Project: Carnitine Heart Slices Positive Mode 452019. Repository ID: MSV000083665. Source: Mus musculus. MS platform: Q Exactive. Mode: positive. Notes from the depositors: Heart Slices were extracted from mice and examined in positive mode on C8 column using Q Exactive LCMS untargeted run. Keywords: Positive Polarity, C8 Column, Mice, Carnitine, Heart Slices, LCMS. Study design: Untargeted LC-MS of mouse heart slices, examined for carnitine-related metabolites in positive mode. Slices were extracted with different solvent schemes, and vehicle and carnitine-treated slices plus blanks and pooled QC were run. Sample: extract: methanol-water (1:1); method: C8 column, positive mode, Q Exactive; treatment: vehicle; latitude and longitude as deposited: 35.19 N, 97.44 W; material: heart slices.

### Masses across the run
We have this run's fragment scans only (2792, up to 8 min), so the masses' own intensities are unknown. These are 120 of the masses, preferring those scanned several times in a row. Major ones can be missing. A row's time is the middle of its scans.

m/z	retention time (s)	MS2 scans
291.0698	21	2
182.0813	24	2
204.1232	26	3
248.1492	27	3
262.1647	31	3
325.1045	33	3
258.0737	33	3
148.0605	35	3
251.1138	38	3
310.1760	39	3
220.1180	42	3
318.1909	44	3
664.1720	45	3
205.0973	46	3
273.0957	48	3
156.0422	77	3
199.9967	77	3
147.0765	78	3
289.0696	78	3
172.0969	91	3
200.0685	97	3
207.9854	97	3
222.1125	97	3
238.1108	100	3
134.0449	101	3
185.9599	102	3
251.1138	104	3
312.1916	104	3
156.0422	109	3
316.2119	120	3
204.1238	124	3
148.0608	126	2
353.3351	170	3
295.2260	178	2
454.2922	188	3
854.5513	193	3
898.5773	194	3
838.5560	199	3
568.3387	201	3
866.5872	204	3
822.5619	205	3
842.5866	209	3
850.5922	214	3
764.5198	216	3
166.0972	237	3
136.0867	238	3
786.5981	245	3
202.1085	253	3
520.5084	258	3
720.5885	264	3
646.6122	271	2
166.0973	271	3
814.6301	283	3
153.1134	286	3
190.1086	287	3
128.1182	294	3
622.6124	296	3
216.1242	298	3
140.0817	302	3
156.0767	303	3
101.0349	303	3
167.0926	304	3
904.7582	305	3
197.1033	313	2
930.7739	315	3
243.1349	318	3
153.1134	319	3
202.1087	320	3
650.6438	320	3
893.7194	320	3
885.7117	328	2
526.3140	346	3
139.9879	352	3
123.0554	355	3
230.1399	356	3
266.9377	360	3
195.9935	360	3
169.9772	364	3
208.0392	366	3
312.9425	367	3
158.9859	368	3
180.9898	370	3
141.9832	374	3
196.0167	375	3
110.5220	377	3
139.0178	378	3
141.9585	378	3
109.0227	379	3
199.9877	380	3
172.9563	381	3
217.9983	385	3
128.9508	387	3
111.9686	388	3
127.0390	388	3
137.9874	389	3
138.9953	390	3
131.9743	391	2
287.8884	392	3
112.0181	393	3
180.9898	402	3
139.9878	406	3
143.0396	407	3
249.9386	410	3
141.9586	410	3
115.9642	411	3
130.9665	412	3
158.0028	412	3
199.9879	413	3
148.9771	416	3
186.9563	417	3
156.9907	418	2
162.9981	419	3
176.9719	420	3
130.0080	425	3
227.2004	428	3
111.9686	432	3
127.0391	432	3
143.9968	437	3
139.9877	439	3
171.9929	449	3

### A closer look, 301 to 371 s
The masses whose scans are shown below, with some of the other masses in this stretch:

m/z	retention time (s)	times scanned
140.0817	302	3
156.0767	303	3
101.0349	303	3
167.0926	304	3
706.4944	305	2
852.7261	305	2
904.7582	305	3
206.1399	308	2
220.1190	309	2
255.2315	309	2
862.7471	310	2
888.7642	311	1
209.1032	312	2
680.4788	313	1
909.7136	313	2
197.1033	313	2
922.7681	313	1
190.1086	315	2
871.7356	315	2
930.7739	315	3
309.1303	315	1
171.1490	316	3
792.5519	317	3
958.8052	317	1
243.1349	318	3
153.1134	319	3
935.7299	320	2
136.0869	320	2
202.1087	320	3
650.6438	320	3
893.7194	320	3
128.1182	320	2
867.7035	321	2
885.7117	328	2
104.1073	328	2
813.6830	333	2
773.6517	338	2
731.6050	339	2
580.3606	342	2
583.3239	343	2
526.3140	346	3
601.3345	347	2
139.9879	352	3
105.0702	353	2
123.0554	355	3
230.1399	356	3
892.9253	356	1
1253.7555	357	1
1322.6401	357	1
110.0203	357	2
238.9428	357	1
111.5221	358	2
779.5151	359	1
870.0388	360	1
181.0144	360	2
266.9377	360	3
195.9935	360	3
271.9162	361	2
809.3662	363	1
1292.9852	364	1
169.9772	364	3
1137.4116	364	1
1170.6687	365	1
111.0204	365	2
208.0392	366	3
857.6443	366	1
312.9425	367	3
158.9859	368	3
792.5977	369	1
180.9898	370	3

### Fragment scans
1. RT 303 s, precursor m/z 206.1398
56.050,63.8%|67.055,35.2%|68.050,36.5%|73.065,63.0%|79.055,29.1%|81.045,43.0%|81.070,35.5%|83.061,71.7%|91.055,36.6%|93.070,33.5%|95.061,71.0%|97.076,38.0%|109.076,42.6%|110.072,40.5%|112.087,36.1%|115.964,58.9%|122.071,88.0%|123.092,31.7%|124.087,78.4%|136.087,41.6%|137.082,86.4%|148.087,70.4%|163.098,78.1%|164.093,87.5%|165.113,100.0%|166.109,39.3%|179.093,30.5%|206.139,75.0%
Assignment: Tentative composition C10H16N5+.
Peaks:
56.050 C3H6N+
67.055 C5H7+
68.050 C4H6N+
79.055 C6H7+
81.045 C4H5N2+
81.070 C6H9+
83.061 C4H7N2+
91.055 C7H7+
93.070 C7H9+
95.061 C5H7N2+
97.076 C5H9N2+
109.076 C6H9N2+ loss of C4H7N3
110.072 C5H8N3+ loss of C5H8N2
112.087 C5H10N3+ loss of C5H6N2
122.071 C6H8N3+ loss of C4H8N2
123.092 C7H11N2+ loss of C3H5N3
124.087 C6H10N3+ loss of C4H6N2
136.087 C7H10N3+ loss of C3H6N2
137.082 C6H9N4+ loss of C4H7N
148.087 C8H10N3+ loss of C2H6N2
163.098 C8H11N4+ loss of C2H5N
164.093 C7H10N5+ loss of C3H6
165.113 C8H13N4+ loss of C2H3N
166.109 C7H12N5+ loss of C3H4
206.139 C10H16N5+ precursor

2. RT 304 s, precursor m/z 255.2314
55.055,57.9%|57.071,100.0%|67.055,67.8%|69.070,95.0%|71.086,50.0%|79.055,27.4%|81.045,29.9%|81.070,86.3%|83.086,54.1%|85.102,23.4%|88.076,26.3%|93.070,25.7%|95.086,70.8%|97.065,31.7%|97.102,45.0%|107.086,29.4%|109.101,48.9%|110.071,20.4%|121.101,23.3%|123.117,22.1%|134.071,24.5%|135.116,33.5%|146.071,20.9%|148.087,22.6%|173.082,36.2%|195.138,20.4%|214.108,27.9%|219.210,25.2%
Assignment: Ion C16H31O2+, likely [M+H]+ of C16H30O2; structure open.
Peaks:
55.055 C4H7+
57.071 C4H9+
67.055 C5H7+
69.070 C5H9+
71.086 C5H11+
79.055 C6H7+
81.070 C6H9+
83.086 C6H11+
85.102 C6H13+
93.070 C7H9+
95.086 C7H11+
97.065 C6H9O+
97.102 C7H13+
107.086 C8H11+
109.101 C8H13+
121.101 C9H13+
123.117 C9H15+
135.116 C10H15+
219.210 C16H27+ loss of 2 H2O

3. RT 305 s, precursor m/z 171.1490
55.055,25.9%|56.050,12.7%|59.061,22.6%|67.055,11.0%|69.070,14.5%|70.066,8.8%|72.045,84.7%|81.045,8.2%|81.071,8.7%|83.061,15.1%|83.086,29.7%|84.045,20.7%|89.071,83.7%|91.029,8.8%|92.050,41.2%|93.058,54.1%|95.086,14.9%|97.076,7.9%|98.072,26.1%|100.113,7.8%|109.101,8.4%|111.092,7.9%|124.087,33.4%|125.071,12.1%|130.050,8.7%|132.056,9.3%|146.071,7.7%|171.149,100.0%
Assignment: Ion C9H19N2O+, likely [M+H]+ of C9H18N2O; structure open.
Peaks:
55.055 C4H7+
56.050 C3H6N+
59.061 C2H7N2+
67.055 C5H7+
69.070 C5H9+
70.066 C4H8N+
72.045 C3H6NO+ loss of C6H13N
81.045 C4H5N2+
81.071 C6H9+ loss of C3H10N2O
83.061 C4H7N2+ loss of C5H12O
83.086 C6H11+ loss of C3H8N2O
84.045 C4H6NO+ loss of C5H13N
89.071 C3H9N2O+ loss of C6H10
92.050 C6H6N+
93.058 C6H7N+•
95.086 C7H11+ loss of C2H8N2O
97.076 C5H9N2+ loss of C4H10O
100.113 C6H14N+ loss of C3H5NO
109.101 C8H13+ loss of CH6N2O
111.092 C6H11N2+ loss of C3H8O
171.149 C9H19N2O+ precursor

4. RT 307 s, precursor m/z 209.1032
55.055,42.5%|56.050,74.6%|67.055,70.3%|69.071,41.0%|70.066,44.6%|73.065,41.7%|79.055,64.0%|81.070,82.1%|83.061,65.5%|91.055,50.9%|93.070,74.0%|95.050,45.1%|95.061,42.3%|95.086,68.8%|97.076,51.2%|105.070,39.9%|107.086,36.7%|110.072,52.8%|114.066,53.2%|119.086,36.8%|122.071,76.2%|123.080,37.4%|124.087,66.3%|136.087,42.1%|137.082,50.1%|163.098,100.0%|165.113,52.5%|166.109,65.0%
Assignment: The ion is C9H13N4O2+. A better scan would help confirm this.
Peaks:
55.055 C4H7+
56.050 C3H6N+
67.055 C5H7+
69.071 C5H9+
70.066 C4H8N+
73.065 C4H9O+
79.055 C6H7+
81.070 C6H9+
83.061 C4H7N2+
91.055 C7H7+
93.070 C7H9+
95.050 C6H7O+
95.061 C5H7N2+
95.086 C7H11+
97.076 C5H9N2+
110.072 C5H8N3+ loss of C4H5NO2
114.066 C4H8N3O+ loss of C5H5NO
122.071 C6H8N3+ loss of C3H5NO2
124.087 C6H10N3+ loss of C3H3NO2
136.087 C7H10N3+ loss of C2H3NO2
137.082 C6H9N4+ loss of C3H4O2
163.098 C8H11N4+ loss of CH2O2
165.113 C8H13N4+ loss of CO2
Possible structures for C9H14N4O3 [M+H-H2O]+ (probability):
Carnosine, NCCC(=O)NC(Cc1cnc[nH]1)C(=O)O (18%)
something else (82%)

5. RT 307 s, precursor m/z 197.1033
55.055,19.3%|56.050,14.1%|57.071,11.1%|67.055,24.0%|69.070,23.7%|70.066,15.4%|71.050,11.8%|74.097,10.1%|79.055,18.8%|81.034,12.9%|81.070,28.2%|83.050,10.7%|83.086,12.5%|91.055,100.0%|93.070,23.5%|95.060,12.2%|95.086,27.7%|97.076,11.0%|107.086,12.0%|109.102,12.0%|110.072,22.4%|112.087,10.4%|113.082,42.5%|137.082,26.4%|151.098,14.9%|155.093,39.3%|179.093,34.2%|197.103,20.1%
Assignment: Ion C8H13N4O2+, likely [M+H]+ of C8H12N4O2; structure open. A better scan would help confirm this.
Peaks:
55.055 C4H7+
56.050 C3H6N+
57.071 C4H9+
67.055 C5H7+
69.070 C5H9+
70.066 C4H8N+
71.050 C4H7O+
79.055 C6H7+
81.034 C5H5O+
81.070 C6H9+
83.050 C5H7O+
83.086 C6H11+
95.060 C5H7N2+
97.076 C5H9N2+
110.072 C5H8N3+ loss of C3H5NO2
112.087 C5H10N3+ loss of C3H3NO2
113.082 C4H9N4+ loss of C4H4O2
137.082 C6H9N4+ loss of C2H4O2
151.098 C7H11N4+ loss of CH2O2
155.093 C6H11N4O+ loss of C2H2O
179.093 C8H11N4O+ loss of H2O
197.103 C8H13N4O2+ precursor

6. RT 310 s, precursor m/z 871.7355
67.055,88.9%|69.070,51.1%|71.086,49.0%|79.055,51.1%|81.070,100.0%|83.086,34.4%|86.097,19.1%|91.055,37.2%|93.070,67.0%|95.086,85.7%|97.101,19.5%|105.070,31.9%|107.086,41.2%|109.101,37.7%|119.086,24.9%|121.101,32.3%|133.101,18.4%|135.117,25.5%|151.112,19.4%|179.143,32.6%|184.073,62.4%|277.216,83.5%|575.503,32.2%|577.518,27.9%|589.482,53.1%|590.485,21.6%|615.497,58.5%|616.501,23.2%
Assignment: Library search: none. No confident formula. Small ions: 135.117 C10H15+, 133.101 C10H13+, 121.101 C9H13+, 119.086 C9H11+, 109.101 C8H13+, 107.086 C8H11+, 105.070 C8H9+, 97.101 C7H13+, 95.086 C7H11+, 93.070 C7H9+, 91.055 C7H7+, 86.097 C5H12N+, 83.086 C6H11+, 81.070 C6H9+, 79.055 C6H7+, 71.086 C5H11+, 69.070 C5H9+, 67.055 C5H7+. Possible markers: 91.055 (benzyl or tropylium).

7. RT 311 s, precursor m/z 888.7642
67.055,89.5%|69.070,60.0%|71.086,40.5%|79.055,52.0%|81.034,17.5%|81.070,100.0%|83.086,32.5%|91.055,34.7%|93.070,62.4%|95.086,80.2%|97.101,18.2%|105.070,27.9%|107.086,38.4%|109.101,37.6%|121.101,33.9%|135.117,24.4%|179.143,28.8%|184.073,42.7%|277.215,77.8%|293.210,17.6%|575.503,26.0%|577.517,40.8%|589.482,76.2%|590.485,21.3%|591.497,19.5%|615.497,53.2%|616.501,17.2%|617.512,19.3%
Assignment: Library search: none. No confident formula. Small ions: 135.117 C10H15+, 121.101 C9H13+, 109.101 C8H13+, 107.086 C8H11+, 105.070 C8H9+, 97.101 C7H13+, 95.086 C7H11+, 93.070 C7H9+, 91.055 C7H7+, 83.086 C6H11+, 81.070 C6H9+, 81.034 C5H5O+, 79.055 C6H7+, 71.086 C5H11+, 69.070 C5H9+, 67.055 C5H7+. Possible markers: 91.055 (benzyl or tropylium).

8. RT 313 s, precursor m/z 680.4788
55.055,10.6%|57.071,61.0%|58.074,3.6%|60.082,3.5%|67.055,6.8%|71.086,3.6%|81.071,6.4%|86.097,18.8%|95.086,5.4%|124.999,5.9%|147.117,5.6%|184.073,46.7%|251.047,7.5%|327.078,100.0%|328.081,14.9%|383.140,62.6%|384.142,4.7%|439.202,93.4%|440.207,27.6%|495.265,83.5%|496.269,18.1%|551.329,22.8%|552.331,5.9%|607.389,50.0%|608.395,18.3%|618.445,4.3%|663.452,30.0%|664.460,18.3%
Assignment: [M+NH4]+ of C42H63O4P, probably Tris(2,4-di-tert-butylphenyl)phosphate, CC(C)(C)c1ccc(OP(=O)(Oc2ccc(C(C)(C)C)cc2C(C)(C)C)Oc2ccc(C(C)(C)C)cc2C(C)(C)C)c(C(C)(C)C)c1. Class: Organic phosphoric acids and derivatives.
Peaks:
55.055 C4H7+
57.071 C4H9+ from *C(C)(C)C
67.055 C5H7+
81.071 C6H9+
95.086 C7H11+
124.999 C2H6O4P+
147.117 C11H15+
251.047 C12H12O4P+
327.078 C18H16O4P+
383.140 C22H24O4P+
439.202 C26H32O4P+
495.265 C30H40O4P+
551.329 C34H48O4P+
664.460 C42H65O4P+•
Possible structures for C42H63O4P [M+NH4]+ (probability):
Tris(2,4-di-tert-butylphenyl)phosphate, CC(C)(C)c1ccc(OP(=O)(Oc2ccc(C(C)(C)C)cc2C(C)(C)C)Oc2ccc(C(C)(C)C)cc2C(C)(C)C)c(C(C)(C)C)c1 (72%)
something else (28%)

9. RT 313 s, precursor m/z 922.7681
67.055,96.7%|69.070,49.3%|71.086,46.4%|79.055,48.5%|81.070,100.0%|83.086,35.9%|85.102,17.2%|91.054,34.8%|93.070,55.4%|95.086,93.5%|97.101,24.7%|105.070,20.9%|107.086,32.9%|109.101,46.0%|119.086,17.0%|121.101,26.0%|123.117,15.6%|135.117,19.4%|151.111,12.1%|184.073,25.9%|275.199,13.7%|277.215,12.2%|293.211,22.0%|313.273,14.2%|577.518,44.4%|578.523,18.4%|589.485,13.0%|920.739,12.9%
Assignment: Tentative composition C55H104NO9+. This ion alone may not settle the call.
Peaks:
67.055 C5H7+
69.070 C5H9+
71.086 C5H11+
79.055 C6H7+
81.070 C6H9+
83.086 C6H11+
85.102 C6H13+
91.054 C7H7+
93.070 C7H9+
95.086 C7H11+
97.101 C7H13+
105.070 C8H9+
107.086 C8H11+
109.101 C8H13+
119.086 C9H11+
121.101 C9H13+
123.117 C9H15+
135.117 C10H15+
293.211 C18H29O3+
313.273 C19H37O3+
577.518 C37H69O4+
589.485 C37H65O5+

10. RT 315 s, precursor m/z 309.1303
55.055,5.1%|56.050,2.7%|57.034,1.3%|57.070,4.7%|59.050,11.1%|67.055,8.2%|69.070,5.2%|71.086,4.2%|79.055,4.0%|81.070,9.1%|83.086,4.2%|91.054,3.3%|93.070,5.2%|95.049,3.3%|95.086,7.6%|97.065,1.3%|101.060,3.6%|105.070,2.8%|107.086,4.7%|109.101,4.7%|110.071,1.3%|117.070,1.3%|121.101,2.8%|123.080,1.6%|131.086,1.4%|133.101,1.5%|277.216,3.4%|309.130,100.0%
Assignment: Tentatively C=C(C)C(=O)OCCOCCOCCOC(=O)C(=C)C (C14H22O6, [M+Na]+). This ion alone may not settle the call.
Peaks:
55.055 C4H7+
57.034 C3H5O+
57.070 C4H9+
59.050 C3H7O+
67.055 C5H7+
69.070 C5H9+
71.086 C5H11+
79.055 C6H7+
81.070 C6H9+
83.086 C6H11+
91.054 C7H7+
93.070 C7H9+
95.049 C6H7O+
95.086 C7H11+
97.065 C6H9O+
101.060 C5H9O2+
105.070 C8H9+
107.086 C8H11+
109.101 C8H13+
117.070 C9H9+
121.101 C9H13+
123.080 C8H11O+
131.086 C10H11+
133.101 C10H13+
309.130 C14H22NaO6+ precursor

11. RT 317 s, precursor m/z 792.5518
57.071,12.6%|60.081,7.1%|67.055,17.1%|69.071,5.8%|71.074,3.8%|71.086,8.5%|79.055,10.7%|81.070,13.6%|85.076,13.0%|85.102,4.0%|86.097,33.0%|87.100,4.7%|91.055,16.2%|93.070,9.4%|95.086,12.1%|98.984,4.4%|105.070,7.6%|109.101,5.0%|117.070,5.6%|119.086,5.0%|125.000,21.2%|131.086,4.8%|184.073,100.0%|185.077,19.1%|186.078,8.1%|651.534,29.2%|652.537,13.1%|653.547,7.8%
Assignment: Tentative composition C45H79NO8P+.
Peaks:
57.071 C4H9+
60.081 C3H10N+
67.055 C5H7+
69.071 C5H9+
71.086 C5H11+
79.055 C6H7+
81.070 C6H9+
86.097 C5H12N+
91.055 C7H7+
93.070 C7H9+
95.086 C7H11+
98.984 H4O4P+
105.070 C8H9+
109.101 C8H13+
117.070 C9H9+
119.086 C9H11+
125.000 C2H6O4P+
131.086 C10H11+

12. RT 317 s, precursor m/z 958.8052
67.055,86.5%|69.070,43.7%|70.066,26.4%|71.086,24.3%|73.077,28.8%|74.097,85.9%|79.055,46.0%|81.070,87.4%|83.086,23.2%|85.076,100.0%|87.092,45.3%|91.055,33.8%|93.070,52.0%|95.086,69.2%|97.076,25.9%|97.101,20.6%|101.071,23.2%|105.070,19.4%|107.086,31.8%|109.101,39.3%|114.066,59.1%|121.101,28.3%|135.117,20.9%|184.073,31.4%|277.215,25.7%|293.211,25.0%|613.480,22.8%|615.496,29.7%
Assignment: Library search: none. No confident formula. Small ions: 135.117 C10H15+, 121.101 C9H13+, 114.066 C4H8N3O+, 109.101 C8H13+, 107.086 C8H11+, 105.070 C8H9+, 101.071 C4H9N2O+, 97.101 C7H13+, 97.076 C5H9N2+, 95.086 C7H11+, 93.070 C7H9+, 91.055 C7H7+, 87.092 C4H11N2+, 85.076 C4H9N2+, 83.086 C6H11+, 81.070 C6H9+, 79.055 C6H7+, 74.097 C4H12N+, 73.077 C3H9N2+, 71.086 C5H11+, 70.066 C4H8N+, 69.070 C5H9+, 67.055 C5H7+. Possible markers: 91.055 (benzyl or tropylium), 70.066 (proline immonium).

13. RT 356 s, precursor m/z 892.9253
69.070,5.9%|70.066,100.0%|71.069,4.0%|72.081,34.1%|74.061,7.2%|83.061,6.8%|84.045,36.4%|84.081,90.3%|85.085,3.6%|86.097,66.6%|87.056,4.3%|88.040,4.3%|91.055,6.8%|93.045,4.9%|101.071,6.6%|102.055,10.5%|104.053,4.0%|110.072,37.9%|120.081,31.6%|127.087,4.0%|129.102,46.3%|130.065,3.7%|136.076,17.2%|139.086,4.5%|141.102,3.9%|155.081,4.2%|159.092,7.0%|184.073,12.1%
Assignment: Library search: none. No confident formula. Small ions: 159.092 C10H11N2+, 120.081 C8H10N+, 110.072 C5H8N3+, 102.055 C4H8NO2+, 101.071 C4H9N2O+, 91.055 C7H7+, 86.097 C5H12N+, 84.081 C5H10N+, 84.045 C4H6NO+, 83.061 C4H7N2+, 74.061 C3H8NO+, 72.081 C4H10N+, 70.066 C4H8N+, 69.070 C5H9+. Possible markers: 120.081 (phenylalanine immonium), 110.072 (histidine immonium), 84.081 (lysine or pipecolate immonium).

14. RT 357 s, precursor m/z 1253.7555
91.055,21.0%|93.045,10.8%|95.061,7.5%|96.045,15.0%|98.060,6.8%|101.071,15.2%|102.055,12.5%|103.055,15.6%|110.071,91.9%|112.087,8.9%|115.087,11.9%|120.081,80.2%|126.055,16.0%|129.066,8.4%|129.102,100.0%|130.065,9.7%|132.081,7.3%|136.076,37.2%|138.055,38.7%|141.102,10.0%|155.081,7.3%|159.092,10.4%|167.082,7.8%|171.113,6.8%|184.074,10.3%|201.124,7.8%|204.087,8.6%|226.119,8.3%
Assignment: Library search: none. No confident formula. Small ions: 159.092 C10H11N2+, 136.076 C8H10NO+, 132.081 C9H10N+, 130.065 C9H8N+, 129.066 C5H9N2O2+, 120.081 C8H10N+, 115.087 C5H11N2O+, 112.087 C5H10N3+, 110.071 C5H8N3+, 103.055 C8H7+, 102.055 C4H8NO2+, 101.071 C4H9N2O+, 98.060 C5H8NO+, 96.045 C5H6NO+, 95.061 C5H7N2+, 93.045 C5H5N2+, 91.055 C7H7+. Possible markers: 136.076 (tyrosine immonium), 120.081 (phenylalanine immonium), 110.071 (histidine immonium).

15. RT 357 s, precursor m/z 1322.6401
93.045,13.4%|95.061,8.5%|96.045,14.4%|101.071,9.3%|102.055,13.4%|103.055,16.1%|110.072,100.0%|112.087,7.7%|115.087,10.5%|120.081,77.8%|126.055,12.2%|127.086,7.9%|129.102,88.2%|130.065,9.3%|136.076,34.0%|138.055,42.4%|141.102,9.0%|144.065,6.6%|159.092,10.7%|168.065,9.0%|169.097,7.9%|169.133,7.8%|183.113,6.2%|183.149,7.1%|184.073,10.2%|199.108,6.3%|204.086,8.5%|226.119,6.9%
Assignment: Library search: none. No confident formula. Small ions: 159.092 C10H11N2+, 144.065 C6H10NO3+, 130.065 C9H8N+, 120.081 C8H10N+, 115.087 C5H11N2O+, 112.087 C5H10N3+, 110.072 C5H8N3+, 103.055 C8H7+, 102.055 C4H8NO2+, 101.071 C4H9N2O+, 96.045 C5H6NO+, 95.061 C5H7N2+, 93.045 C5H5N2+. Possible markers: 120.081 (phenylalanine immonium), 110.072 (histidine immonium).

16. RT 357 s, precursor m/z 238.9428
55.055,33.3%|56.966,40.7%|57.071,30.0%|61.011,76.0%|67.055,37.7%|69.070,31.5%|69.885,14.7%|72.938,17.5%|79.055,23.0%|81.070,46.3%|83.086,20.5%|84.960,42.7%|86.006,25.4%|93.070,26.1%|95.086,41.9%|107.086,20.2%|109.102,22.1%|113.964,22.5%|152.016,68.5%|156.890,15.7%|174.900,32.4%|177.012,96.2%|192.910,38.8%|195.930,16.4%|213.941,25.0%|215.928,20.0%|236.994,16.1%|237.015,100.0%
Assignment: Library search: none. No confident formula.

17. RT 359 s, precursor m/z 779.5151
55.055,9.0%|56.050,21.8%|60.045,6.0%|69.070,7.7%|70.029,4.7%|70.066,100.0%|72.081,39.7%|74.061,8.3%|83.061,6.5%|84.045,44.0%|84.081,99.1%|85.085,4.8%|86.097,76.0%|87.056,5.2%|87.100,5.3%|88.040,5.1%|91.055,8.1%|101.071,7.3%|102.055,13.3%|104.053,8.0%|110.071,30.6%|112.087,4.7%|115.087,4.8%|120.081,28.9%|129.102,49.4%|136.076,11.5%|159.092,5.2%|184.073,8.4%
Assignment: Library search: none. No confident formula. Small ions: 159.092 C10H11N2+, 120.081 C8H10N+, 110.071 C5H8N3+, 102.055 C4H8NO2+, 101.071 C4H9N2O+, 91.055 C7H7+, 88.040 C3H6NO2+, 87.056 C3H7N2O+, 86.097 C5H12N+, 84.081 C5H10N+, 84.045 C4H6NO+, 83.061 C4H7N2+, 74.061 C3H8NO+, 72.081 C4H10N+, 70.066 C4H8N+, 69.070 C5H9+, 60.045 C2H6NO+, 56.050 C3H6N+, 55.055 C4H7+. Possible markers: 120.081 (phenylalanine immonium), 110.071 (histidine immonium), 84.081 (lysine or pipecolate immonium).

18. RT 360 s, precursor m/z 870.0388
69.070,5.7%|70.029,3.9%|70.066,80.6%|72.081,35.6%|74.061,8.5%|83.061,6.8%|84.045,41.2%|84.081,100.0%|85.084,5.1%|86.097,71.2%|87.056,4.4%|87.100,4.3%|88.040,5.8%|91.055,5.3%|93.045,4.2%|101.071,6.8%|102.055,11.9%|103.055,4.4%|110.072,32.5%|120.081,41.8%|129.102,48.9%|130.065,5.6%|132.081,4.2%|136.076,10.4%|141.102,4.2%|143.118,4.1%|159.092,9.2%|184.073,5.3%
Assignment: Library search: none. No confident formula. Small ions: 159.092 C10H11N2+, 130.065 C9H8N+, 120.081 C8H10N+, 110.072 C5H8N3+, 102.055 C4H8NO2+, 101.071 C4H9N2O+, 91.055 C7H7+, 88.040 C3H6NO2+, 86.097 C5H12N+, 84.081 C5H10N+, 84.045 C4H6NO+, 83.061 C4H7N2+, 74.061 C3H8NO+, 72.081 C4H10N+, 70.066 C4H8N+, 69.070 C5H9+. Possible markers: 120.081 (phenylalanine immonium), 110.072 (histidine immonium), 84.081 (lysine or pipecolate immonium).

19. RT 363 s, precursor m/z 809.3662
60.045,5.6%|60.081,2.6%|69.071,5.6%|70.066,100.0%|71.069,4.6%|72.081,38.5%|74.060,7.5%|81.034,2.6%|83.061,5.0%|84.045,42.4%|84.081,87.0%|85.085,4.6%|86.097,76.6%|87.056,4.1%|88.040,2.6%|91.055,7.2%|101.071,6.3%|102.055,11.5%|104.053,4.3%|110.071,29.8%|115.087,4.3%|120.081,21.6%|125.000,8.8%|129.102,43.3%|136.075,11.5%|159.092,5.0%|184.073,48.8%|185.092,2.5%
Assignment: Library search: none. No confident formula. Small ions: 120.081 C8H10N+, 110.071 C5H8N3+, 102.055 C4H8NO2+, 101.071 C4H9N2O+, 91.055 C7H7+, 86.097 C5H12N+, 84.081 C5H10N+, 84.045 C4H6NO+, 83.061 C4H7N2+, 74.060 C3H8NO+, 72.081 C4H10N+, 70.066 C4H8N+, 69.071 C5H9+, 60.045 C2H6NO+. Possible markers: 120.081 (phenylalanine immonium), 110.071 (histidine immonium), 84.081 (lysine or pipecolate immonium).

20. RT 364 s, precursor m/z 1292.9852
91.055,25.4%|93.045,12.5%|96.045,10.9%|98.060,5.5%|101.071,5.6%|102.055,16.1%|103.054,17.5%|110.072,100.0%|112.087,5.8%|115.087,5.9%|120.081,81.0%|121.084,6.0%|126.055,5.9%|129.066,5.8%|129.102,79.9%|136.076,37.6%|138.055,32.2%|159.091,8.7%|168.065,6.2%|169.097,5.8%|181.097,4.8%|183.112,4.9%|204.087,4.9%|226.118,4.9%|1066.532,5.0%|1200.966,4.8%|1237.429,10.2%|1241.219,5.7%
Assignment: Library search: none. No confident formula. Small ions: 129.066 C5H9N2O2+, 120.081 C8H10N+, 115.087 C5H11N2O+, 112.087 C5H10N3+, 110.072 C5H8N3+, 103.054 C8H7+, 102.055 C4H8NO2+, 101.071 C4H9N2O+, 98.060 C5H8NO+, 96.045 C5H6NO+, 93.045 C5H5N2+, 91.055 C7H7+. Possible markers: 120.081 (phenylalanine immonium), 110.072 (histidine immonium), 91.055 (benzyl or tropylium).

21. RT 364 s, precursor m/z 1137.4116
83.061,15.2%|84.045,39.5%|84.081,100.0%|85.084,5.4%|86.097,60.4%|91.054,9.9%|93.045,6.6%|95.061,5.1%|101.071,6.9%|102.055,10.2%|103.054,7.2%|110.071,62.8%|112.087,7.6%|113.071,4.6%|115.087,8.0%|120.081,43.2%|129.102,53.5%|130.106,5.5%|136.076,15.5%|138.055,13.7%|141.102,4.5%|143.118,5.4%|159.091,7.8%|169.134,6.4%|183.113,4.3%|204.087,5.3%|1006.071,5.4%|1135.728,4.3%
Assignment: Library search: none. No confident formula. Small ions: 159.091 C10H11N2+, 120.081 C8H10N+, 115.087 C5H11N2O+, 112.087 C5H10N3+, 110.071 C5H8N3+, 103.054 C8H7+, 102.055 C4H8NO2+, 101.071 C4H9N2O+, 95.061 C5H7N2+, 93.045 C5H5N2+, 91.054 C7H7+, 86.097 C5H12N+, 84.081 C5H10N+, 84.045 C4H6NO+, 83.061 C4H7N2+. Possible markers: 120.081 (phenylalanine immonium), 110.071 (histidine immonium), 86.097 (leucine or isoleucine immonium).

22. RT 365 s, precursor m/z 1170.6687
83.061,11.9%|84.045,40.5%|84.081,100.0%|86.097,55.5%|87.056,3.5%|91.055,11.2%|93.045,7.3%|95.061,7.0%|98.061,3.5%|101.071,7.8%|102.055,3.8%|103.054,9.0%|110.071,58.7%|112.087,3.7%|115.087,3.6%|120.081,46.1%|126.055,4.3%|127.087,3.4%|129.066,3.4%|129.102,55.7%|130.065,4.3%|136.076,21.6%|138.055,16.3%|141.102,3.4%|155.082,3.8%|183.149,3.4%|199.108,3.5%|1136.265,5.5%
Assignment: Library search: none. No confident formula. Small ions: 120.081 C8H10N+, 110.071 C5H8N3+, 103.054 C8H7+, 101.071 C4H9N2O+, 95.061 C5H7N2+, 93.045 C5H5N2+, 91.055 C7H7+, 86.097 C5H12N+, 84.081 C5H10N+, 84.045 C4H6NO+, 83.061 C4H7N2+. Possible markers: 120.081 (phenylalanine immonium), 110.071 (histidine immonium), 84.081 (lysine or pipecolate immonium).

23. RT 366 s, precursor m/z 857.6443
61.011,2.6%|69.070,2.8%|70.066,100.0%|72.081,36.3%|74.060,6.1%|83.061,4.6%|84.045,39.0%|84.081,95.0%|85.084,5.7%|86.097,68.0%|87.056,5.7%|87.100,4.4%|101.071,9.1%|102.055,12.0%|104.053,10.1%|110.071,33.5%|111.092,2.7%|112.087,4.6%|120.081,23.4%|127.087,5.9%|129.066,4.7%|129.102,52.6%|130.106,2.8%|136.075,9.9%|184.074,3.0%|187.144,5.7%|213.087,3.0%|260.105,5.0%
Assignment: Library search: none. No confident formula. Small ions: 120.081 C8H10N+, 110.071 C5H8N3+, 102.055 C4H8NO2+, 101.071 C4H9N2O+, 87.056 C3H7N2O+, 86.097 C5H12N+, 84.081 C5H10N+, 84.045 C4H6NO+, 74.060 C3H8NO+, 72.081 C4H10N+, 70.066 C4H8N+. Possible markers: 120.081 (phenylalanine immonium), 110.071 (histidine immonium), 84.081 (lysine or pipecolate immonium).

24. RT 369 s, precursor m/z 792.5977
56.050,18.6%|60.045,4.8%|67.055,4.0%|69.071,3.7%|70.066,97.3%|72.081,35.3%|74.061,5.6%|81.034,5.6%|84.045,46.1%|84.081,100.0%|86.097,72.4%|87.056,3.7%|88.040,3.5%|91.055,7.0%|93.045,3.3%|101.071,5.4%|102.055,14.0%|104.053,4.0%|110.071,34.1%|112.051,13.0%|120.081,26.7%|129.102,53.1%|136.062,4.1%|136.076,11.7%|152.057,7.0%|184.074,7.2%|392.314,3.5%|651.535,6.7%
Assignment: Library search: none. No confident formula. Small ions: 120.081 C8H10N+, 112.051 C4H6N3O+, 110.071 C5H8N3+, 102.055 C4H8NO2+, 101.071 C4H9N2O+, 91.055 C7H7+, 86.097 C5H12N+, 84.081 C5H10N+, 84.045 C4H6NO+, 81.034 C5H5O+, 74.061 C3H8NO+, 72.081 C4H10N+, 70.066 C4H8N+, 56.050 C3H6N+. Possible markers: 120.081 (phenylalanine immonium), 110.071 (histidine immonium), 84.081 (lysine or pipecolate immonium).

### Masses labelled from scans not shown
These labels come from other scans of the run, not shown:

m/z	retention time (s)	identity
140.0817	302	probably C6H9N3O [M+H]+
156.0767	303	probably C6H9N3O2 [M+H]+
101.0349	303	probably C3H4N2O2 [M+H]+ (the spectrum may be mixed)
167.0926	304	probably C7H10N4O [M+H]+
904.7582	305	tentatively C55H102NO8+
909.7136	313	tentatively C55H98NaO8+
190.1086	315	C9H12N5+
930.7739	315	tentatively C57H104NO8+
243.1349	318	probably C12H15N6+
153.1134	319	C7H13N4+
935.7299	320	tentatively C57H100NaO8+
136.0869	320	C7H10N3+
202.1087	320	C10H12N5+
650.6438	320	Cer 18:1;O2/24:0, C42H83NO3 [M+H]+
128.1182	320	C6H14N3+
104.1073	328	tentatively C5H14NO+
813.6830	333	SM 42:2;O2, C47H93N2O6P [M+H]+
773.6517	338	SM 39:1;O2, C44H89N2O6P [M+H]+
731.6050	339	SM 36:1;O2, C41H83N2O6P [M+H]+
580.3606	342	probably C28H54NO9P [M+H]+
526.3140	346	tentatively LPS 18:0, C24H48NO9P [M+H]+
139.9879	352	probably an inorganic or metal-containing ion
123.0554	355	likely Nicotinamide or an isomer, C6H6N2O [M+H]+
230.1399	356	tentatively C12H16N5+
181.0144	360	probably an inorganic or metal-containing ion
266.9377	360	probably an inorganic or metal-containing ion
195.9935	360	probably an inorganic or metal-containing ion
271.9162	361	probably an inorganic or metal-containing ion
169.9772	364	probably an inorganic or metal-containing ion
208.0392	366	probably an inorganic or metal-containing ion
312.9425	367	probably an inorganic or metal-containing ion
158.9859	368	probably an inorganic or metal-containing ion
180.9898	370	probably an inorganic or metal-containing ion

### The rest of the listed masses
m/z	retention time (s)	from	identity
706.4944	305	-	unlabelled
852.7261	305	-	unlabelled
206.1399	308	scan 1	tentatively C10H16N5+
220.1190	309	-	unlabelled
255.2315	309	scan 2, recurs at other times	probably C16H30O2 [M+H]+ (perhaps background, or a peak's tail)
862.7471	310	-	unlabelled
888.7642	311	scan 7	unlabelled
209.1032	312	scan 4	probably C9H13N4O2+
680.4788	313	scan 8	likely Tris(2,4-di-tert-butylphenyl)phosphate, C42H63O4P [M+NH4]+, usually a lab contaminant
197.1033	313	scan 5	probably C8H12N4O2 [M+H]+
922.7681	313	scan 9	tentatively C55H104NO9+
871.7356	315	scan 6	unlabelled
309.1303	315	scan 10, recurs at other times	tentatively C=C(C)C(=O)OCCOCCOCCOC(=O)C(=C)C, C14H22O6 [M+Na]+, usually a lab contaminant (perhaps background, or a peak's tail)
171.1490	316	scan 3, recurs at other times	probably C9H18N2O [M+H]+ (perhaps background, or a peak's tail)
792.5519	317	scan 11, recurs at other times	tentatively C45H79NO8P+ (perhaps background, or a peak's tail)
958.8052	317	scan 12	unlabelled
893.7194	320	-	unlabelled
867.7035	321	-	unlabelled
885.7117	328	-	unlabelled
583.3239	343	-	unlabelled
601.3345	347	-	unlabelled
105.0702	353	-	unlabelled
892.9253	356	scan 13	unlabelled
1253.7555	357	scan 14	unlabelled
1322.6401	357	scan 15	unlabelled
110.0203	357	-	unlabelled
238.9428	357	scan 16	unlabelled
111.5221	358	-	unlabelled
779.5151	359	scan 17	unlabelled
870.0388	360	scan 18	unlabelled
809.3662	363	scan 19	unlabelled
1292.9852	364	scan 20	unlabelled
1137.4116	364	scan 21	unlabelled
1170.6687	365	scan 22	unlabelled
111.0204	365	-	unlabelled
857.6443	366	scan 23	unlabelled
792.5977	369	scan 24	unlabelled